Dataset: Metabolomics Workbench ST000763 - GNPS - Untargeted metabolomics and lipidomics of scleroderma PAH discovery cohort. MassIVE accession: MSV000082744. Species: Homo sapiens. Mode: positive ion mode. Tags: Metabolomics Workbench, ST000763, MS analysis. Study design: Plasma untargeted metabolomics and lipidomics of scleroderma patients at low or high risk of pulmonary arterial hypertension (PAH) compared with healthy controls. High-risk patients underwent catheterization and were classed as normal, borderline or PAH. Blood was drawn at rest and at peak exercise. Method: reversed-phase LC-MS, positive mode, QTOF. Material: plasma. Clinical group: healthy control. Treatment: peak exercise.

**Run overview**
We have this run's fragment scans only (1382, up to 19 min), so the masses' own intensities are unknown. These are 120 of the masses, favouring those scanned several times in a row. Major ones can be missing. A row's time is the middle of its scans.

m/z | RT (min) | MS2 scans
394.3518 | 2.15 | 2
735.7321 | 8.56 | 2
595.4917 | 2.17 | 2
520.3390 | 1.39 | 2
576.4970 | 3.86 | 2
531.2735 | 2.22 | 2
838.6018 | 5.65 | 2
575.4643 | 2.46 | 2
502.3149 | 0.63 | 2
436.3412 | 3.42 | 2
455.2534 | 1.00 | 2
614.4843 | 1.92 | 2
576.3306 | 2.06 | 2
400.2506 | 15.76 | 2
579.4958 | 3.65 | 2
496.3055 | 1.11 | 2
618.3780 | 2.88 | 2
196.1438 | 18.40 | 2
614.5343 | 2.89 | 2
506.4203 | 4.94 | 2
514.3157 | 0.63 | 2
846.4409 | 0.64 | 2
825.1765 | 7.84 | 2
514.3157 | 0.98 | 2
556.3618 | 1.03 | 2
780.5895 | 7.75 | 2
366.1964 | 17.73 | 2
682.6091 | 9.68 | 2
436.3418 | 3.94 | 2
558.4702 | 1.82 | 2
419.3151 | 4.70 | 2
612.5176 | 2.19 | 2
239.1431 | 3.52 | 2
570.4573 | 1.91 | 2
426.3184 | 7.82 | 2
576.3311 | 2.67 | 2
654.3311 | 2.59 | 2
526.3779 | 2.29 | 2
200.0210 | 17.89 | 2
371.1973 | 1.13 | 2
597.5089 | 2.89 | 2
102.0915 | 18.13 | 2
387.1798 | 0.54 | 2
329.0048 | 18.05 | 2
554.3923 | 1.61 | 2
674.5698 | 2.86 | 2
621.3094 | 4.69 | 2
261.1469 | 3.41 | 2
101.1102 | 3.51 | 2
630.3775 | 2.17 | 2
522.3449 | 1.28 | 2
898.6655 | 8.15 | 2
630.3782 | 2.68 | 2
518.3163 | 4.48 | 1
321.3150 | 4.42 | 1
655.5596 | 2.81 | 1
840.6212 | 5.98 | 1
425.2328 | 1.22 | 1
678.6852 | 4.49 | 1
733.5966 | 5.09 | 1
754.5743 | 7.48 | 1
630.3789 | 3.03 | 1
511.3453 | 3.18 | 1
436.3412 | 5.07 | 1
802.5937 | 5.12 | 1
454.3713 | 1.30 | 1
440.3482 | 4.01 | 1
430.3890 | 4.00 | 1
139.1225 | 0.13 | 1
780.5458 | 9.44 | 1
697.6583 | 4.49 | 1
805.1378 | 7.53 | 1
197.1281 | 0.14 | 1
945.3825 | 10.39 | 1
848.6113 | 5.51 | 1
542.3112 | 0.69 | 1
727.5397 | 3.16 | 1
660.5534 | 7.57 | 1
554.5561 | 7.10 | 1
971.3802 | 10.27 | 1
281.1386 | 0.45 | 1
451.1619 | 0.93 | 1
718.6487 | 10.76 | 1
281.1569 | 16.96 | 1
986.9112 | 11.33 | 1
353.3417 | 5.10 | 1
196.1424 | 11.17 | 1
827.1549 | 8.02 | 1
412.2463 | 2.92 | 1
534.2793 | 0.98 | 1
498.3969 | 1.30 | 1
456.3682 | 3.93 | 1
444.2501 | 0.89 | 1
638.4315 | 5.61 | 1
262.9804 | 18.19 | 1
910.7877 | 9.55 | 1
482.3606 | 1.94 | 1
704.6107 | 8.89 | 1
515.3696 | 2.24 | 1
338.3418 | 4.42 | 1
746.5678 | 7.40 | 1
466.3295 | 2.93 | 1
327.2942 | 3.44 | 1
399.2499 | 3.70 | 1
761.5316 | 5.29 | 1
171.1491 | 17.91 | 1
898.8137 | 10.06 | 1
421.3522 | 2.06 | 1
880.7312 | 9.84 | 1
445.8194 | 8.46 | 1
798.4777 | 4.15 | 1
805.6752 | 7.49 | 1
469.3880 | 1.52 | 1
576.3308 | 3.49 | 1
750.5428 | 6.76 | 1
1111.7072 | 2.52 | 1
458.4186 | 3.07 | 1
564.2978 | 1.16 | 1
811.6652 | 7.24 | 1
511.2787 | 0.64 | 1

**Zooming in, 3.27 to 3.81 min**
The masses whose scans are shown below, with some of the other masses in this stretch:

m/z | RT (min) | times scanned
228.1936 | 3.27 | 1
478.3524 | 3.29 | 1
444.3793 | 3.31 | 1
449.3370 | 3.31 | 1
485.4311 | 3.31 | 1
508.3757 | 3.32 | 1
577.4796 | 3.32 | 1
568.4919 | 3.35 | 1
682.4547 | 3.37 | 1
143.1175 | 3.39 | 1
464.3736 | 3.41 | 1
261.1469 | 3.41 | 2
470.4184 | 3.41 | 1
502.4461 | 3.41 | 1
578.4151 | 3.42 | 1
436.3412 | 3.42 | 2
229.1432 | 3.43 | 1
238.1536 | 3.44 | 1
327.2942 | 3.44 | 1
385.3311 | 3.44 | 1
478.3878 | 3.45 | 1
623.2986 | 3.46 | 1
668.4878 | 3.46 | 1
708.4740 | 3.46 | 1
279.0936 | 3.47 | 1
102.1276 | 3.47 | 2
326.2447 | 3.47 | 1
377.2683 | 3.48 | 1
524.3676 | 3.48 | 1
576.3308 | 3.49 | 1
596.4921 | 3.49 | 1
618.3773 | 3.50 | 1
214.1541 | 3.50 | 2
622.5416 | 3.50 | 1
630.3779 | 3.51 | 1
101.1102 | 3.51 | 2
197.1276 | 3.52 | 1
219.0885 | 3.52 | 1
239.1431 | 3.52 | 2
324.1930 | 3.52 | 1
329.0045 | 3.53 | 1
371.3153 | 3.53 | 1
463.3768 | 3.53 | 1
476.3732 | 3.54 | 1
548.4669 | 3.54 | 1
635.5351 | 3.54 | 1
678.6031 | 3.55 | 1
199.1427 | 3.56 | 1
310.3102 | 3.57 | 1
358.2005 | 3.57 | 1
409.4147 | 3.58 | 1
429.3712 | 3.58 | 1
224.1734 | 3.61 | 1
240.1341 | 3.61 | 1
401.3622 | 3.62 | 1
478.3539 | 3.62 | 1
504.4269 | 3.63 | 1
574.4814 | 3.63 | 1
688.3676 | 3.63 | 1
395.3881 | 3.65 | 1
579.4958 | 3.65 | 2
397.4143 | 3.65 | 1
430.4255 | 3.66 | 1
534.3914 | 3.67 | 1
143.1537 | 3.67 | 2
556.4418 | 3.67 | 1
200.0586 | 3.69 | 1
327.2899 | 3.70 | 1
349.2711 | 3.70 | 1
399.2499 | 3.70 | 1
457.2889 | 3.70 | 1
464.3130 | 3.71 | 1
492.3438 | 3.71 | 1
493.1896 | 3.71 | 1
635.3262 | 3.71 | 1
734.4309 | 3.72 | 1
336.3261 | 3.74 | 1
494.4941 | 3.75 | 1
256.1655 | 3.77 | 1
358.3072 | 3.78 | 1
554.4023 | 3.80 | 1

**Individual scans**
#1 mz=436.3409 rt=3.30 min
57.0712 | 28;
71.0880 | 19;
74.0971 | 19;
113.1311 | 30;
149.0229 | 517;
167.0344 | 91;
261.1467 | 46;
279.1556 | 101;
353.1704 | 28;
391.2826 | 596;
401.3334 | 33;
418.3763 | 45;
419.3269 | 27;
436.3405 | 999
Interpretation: Tentative composition C26H46NO4+. (p = 0.88). Class: Benzene and substituted derivatives. This scan alone may not settle the call.
Candidates for C26H42O4 [M+NH4]+, with the chance of each:
  Diisononyl phthalate, CC(C)CCCCCCOC(=O)c1ccccc1C(=O)OCCCCCCC(C)C, p=18%
  Dinonyl phthalate, CCCCCCCCCOC(=O)c1ccccc1C(=O)OCCCCCCCCC, p=6%
  Octyl decyl phthalate, CCCCCCCCCCOC(=O)c1ccccc1C(=O)OCCCCCCCC, p=4%
  2-octadecoxycarbonylbenzoic acid, CCCCCCCCCCCCCCCCCCOC(=O)c1ccccc1C(=O)O, p=3%
  2-(11-methylheptadecoxycarbonyl)benzoic acid, CCCCCCC(C)CCCCCCCCCCOC(=O)c1ccccc1C(=O)O, p=3%
  something else, p=66%
Peak assignments:
  149.0229: C8H5O3+
  167.0344: C8H7O4+
  391.2826: C24H39O4+
  436.3405: precursor

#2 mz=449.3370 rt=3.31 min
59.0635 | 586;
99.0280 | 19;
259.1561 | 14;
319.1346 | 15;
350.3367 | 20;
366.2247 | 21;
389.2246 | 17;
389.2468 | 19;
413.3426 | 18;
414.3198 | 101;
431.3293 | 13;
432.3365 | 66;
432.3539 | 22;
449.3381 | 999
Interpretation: Tentative composition C26H45N2O4+. Another ion of the same compound would help confirm this.

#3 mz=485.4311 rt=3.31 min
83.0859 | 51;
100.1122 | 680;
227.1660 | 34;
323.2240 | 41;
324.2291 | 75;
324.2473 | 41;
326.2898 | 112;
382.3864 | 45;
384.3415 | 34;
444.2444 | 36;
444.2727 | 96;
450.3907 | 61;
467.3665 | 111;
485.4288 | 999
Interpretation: Tentative composition C28H57N2O4+. This scan alone may not settle the call. (p = 0.81).
Peak assignments:
  83.0859: C6H11+
  100.1122: C6H14N+
  485.4288: precursor

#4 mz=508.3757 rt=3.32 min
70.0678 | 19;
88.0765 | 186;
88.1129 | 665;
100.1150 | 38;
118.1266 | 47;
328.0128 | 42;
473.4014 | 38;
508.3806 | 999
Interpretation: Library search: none. Ranked ion formulas (unconfirmed): C26H55NO6P+ 0.33; C33H50NO3+ 0.08. Low-mass fragments fit 88.1129 C5H14N+, 88.0765 C4H10NO+.

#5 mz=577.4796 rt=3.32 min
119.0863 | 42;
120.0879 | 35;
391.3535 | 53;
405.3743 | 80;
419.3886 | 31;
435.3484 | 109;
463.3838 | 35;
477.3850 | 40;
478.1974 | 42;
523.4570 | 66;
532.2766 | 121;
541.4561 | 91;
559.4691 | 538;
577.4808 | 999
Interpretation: Tentative composition C36H65O5+. This scan alone may not settle the call. (p = 0.81).
Peak assignments:
  119.0863: C9H11+
  405.3743: C27H49O2+
  419.3886: C28H51O2+
  435.3484: C27H47O4+
  559.4691: C36H63O4+
  577.4808: precursor

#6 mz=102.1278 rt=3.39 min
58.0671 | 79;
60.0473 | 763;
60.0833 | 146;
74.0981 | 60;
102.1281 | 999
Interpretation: Tentative composition C6H16N+.

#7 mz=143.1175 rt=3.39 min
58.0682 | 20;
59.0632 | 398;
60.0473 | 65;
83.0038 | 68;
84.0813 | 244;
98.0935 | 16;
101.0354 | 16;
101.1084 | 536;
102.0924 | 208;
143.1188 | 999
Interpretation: Tentative composition C7H15N2O+. Another ion of the same compound would help confirm this.

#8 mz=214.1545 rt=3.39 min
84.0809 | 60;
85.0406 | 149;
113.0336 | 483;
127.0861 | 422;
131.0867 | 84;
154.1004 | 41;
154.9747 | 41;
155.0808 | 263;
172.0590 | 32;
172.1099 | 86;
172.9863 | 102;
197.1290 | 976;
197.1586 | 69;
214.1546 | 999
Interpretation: Tentative composition C10H20N3O2+. (p = 0.74).
Peak assignments:
  84.0809: C5H10N+
  113.0336: C4H5N2O2+
  127.0861: C6H11N2O+
  155.0808: C7H11N2O2+
  197.1290: C10H17N2O2+
  214.1546: precursor

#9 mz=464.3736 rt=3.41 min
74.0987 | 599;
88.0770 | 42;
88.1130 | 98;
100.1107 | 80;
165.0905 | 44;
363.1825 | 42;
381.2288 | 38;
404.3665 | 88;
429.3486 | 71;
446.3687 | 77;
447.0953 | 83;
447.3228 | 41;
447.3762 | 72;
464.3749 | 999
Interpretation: Tentative composition C28H50NO4+. This scan alone may not settle the call.

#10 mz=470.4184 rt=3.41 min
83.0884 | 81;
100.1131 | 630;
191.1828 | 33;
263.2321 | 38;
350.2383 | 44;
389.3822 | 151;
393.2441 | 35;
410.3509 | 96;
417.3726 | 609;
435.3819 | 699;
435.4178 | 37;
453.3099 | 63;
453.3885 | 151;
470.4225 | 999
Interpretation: Tentatively the lipid FA 28:2;O2 (C28H52O4, [M+NH4]+). This scan alone may not settle the call. (p = 0.65).
Peak assignments:
  417.3726: C28H49O2+
  435.3819: C28H51O3+
  470.4225: precursor

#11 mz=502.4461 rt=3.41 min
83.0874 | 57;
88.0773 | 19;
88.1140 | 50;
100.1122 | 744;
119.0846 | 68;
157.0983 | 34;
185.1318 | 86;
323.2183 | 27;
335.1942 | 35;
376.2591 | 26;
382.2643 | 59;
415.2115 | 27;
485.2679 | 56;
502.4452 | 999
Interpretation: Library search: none. Ranked ion formulas (unconfirmed): C29H60NO5+ 0.37. Low-mass fragments fit 119.0846 C9H11+, 100.1122 C6H14N+.

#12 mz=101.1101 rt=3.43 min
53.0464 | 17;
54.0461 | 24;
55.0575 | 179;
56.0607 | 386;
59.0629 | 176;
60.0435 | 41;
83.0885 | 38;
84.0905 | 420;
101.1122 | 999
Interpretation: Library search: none. No confident formula. Losses from the precursor: C3H6 to 59.0629.

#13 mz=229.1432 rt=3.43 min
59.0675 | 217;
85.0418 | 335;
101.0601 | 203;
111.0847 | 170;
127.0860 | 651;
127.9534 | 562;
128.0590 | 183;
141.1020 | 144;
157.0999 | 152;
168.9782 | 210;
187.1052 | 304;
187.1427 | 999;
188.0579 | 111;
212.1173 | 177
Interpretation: Tentative composition C12H21O4+. The call may need more than this one scan. Much of the strong signal is not assigned to this ion.

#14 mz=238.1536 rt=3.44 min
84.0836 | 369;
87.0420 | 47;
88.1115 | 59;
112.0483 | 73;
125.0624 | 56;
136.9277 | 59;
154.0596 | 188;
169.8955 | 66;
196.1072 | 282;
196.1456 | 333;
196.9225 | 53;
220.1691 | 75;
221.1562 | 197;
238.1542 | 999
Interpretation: Tentative composition C12H20N3O2+. This scan alone may not settle the call.

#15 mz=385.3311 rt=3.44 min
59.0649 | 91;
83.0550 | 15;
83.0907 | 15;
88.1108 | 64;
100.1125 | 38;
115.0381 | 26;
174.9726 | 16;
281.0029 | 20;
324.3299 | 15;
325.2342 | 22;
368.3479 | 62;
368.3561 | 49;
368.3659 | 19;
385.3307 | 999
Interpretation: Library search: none. No confident formula. Low-mass fragments fit 115.0381 C5H7O3+, 100.1125 C6H14N+.

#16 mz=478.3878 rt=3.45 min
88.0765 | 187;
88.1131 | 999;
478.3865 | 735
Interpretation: Ion formula C29H52NO4+; adduct and structure open. This scan alone may not settle the call.

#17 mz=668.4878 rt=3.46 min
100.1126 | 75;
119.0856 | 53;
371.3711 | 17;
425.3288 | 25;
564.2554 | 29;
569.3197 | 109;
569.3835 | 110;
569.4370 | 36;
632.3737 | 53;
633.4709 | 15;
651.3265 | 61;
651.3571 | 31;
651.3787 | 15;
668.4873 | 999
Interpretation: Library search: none. No confident formula. Low-mass fragments fit 119.0856 C9H11+, 100.1126 C6H14N+.

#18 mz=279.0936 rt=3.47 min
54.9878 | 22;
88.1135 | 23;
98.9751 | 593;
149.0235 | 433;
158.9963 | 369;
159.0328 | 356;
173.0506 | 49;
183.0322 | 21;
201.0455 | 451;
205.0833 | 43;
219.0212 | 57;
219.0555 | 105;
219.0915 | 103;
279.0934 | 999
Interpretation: Ion formula C18H16OP+; adduct and structure open. Much of the strong signal is not assigned to this ion.

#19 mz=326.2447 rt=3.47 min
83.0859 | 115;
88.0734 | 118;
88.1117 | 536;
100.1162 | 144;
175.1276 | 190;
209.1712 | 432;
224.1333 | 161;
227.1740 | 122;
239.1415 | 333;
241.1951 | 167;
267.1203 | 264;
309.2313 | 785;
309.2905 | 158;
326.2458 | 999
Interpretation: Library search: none. No confident formula. Low-mass fragments fit 88.1117 C5H14N+, 83.0859 C6H11+.

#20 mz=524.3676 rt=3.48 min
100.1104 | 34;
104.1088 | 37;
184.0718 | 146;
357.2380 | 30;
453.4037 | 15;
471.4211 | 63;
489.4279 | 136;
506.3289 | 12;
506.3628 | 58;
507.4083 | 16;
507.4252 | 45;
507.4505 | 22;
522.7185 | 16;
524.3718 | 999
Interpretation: Ion formula C26H55NO7P+; adduct and structure open. This scan alone may not settle the call.

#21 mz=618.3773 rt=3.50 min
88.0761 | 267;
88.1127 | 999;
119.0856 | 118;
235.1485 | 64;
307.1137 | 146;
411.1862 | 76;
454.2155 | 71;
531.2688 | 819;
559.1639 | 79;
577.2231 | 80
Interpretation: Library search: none. Ranked ion formulas (unconfirmed): C31H57NO9P+ 0.14. Low-mass fragments fit 119.0856 C9H11+, 88.1127 C5H14N+, 88.0761 C4H10NO+.

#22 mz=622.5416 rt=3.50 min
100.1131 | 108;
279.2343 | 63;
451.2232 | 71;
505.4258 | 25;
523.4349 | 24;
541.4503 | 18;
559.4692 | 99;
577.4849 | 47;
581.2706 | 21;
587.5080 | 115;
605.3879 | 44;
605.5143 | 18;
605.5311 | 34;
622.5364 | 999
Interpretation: Tentative composition C38H72NO5+.

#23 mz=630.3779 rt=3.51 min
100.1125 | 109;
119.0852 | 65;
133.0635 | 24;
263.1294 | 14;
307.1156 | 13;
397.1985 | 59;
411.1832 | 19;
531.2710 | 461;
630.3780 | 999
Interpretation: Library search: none. Ranked ion formulas (unconfirmed): C39H52NO6+ 0.24. Low-mass fragments fit 119.0852 C9H11+, 100.1125 C6H14N+.

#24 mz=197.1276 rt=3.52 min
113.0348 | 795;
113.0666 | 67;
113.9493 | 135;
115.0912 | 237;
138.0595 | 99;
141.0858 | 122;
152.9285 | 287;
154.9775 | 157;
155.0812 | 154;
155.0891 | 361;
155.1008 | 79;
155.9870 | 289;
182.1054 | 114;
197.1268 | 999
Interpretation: Tentative composition C10H17N2O2+. This scan alone may not settle the call.

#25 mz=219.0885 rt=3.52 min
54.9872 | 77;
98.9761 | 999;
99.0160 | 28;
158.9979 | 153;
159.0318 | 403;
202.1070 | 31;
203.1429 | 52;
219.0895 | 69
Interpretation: Reads as metal adduct ion. (p = 0.71)

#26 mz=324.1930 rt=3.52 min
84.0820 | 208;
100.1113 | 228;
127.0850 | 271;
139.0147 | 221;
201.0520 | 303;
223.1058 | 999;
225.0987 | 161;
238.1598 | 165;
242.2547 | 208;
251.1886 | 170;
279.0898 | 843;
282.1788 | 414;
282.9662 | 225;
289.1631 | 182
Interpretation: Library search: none. No confident formula. Low-mass fragments fit 100.1113 C6H14N+.

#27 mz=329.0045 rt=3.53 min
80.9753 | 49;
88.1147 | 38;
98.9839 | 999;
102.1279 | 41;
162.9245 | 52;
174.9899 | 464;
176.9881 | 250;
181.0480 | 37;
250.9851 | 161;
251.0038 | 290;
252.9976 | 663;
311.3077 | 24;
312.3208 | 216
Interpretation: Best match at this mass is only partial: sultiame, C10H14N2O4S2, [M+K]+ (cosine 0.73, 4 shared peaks). No confident formula.

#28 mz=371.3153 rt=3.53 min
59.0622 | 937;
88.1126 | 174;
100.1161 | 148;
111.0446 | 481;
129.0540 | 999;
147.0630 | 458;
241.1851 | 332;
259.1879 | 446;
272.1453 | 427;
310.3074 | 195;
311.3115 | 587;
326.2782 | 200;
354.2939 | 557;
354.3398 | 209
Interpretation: Tentative composition C22H43O4+.

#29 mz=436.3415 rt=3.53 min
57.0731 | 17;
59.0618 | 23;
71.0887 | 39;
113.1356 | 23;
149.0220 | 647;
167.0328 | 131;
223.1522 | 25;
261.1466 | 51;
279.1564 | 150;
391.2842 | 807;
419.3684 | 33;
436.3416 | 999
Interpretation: Ion C26H46NO4+, likely [M+NH4]+ of C26H42O4; structure open. (p = 0.76). Class: Benzene and substituted derivatives. This scan alone may not settle the call.
Peak assignments:
  167.0328: C8H7O4+
  391.2842: C24H39O4+
  436.3416: precursor

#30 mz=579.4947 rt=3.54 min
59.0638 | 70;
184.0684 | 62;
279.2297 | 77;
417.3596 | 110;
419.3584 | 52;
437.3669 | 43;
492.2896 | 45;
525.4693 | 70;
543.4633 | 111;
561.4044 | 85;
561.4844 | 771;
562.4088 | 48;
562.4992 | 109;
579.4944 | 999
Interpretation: Tentative composition C36H67O5+. This scan alone may not settle the call. (p = 0.74).
Peak assignments:
  561.4844: C36H65O4+
  579.4944: precursor

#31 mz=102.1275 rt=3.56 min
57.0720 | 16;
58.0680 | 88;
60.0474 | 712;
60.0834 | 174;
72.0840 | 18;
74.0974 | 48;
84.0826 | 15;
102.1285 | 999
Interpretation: Tentative composition C6H16N+.

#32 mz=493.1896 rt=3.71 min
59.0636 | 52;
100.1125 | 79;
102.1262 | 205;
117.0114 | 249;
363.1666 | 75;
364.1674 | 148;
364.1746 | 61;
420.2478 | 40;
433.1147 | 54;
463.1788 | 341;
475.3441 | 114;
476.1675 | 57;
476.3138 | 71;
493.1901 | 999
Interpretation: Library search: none. No confident formula. Losses from the precursor: CH2O to 463.1788. Low-mass fragments fit 100.1125 C6H14N+.

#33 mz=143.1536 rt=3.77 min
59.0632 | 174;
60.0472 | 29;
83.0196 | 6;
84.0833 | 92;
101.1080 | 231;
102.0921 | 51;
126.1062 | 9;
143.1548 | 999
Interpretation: Ion C8H19N2+, likely [M+H]+ of C8H18N2; structure open.

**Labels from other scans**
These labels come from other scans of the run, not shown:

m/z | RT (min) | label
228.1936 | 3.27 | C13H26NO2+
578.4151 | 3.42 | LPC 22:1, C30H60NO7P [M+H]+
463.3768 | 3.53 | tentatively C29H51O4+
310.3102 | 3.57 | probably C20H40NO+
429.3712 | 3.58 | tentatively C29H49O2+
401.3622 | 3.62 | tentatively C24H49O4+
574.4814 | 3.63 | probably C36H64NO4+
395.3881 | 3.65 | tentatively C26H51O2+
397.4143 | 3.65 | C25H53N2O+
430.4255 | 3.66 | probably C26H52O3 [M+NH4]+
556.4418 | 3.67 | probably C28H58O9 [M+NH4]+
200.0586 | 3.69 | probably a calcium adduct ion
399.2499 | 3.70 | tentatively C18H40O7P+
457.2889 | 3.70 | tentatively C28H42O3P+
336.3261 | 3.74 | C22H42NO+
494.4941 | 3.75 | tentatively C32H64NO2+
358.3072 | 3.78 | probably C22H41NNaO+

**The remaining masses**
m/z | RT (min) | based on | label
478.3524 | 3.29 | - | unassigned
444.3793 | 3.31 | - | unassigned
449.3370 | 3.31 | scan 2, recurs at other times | tentatively C26H45N2O4+ (perhaps background, or a peak's tail)
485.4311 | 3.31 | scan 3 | tentatively C28H57N2O4+
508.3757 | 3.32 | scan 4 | unassigned
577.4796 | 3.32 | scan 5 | tentatively C36H65O5+
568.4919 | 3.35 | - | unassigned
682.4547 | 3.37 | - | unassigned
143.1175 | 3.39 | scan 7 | tentatively C7H15N2O+
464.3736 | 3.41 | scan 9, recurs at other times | tentatively C28H50NO4+ (perhaps background, or a peak's tail)
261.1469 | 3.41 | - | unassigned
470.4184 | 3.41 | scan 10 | tentatively FA 28:2;O2, C28H52O4 [M+NH4]+
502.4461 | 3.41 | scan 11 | unassigned
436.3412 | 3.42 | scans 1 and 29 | probably C26H42O4 [M+NH4]+
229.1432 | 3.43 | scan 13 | tentatively C12H21O4+ (the spectrum may be mixed)
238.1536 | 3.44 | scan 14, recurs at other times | tentatively C12H20N3O2+ (perhaps background, or a peak's tail)
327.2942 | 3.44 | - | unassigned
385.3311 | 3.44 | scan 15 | unassigned
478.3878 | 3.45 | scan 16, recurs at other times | probably C29H52NO4+ (perhaps background, or a peak's tail)
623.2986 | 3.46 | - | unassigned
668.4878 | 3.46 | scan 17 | unassigned
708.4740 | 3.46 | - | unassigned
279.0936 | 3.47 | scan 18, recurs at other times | probably C18H16OP+ (the spectrum may be mixed) (perhaps background, or a peak's tail)
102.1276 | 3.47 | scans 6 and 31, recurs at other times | tentatively C6H16N+ (perhaps background, or a peak's tail)
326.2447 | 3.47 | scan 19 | unassigned
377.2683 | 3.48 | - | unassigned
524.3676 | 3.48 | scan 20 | probably C26H55NO7P+
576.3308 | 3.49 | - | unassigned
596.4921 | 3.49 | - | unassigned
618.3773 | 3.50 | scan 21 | unassigned
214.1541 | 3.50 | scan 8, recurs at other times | tentatively C10H20N3O2+ (perhaps background, or a peak's tail)
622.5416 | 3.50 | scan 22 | tentatively C38H72NO5+
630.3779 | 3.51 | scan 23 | unassigned
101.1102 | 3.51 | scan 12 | unassigned
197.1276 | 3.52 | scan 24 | tentatively C10H17N2O2+
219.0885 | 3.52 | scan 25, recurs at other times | probably a metal adduct ion (perhaps background, or a peak's tail)
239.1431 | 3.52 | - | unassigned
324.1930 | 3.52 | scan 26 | unassigned
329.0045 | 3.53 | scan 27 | unassigned
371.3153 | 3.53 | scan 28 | tentatively C22H43O4+
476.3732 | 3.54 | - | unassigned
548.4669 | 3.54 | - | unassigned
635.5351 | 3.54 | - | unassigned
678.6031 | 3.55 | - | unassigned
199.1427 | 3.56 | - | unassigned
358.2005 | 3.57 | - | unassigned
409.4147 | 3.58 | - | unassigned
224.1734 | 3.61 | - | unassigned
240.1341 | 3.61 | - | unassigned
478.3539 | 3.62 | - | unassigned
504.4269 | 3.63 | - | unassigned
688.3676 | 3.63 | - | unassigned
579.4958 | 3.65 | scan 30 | tentatively C36H67O5+
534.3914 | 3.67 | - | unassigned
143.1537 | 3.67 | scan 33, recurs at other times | probably C8H18N2 [M+H]+ (perhaps background, or a peak's tail)
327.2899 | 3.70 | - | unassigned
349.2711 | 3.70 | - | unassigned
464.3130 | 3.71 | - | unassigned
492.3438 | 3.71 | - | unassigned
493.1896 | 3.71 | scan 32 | unassigned
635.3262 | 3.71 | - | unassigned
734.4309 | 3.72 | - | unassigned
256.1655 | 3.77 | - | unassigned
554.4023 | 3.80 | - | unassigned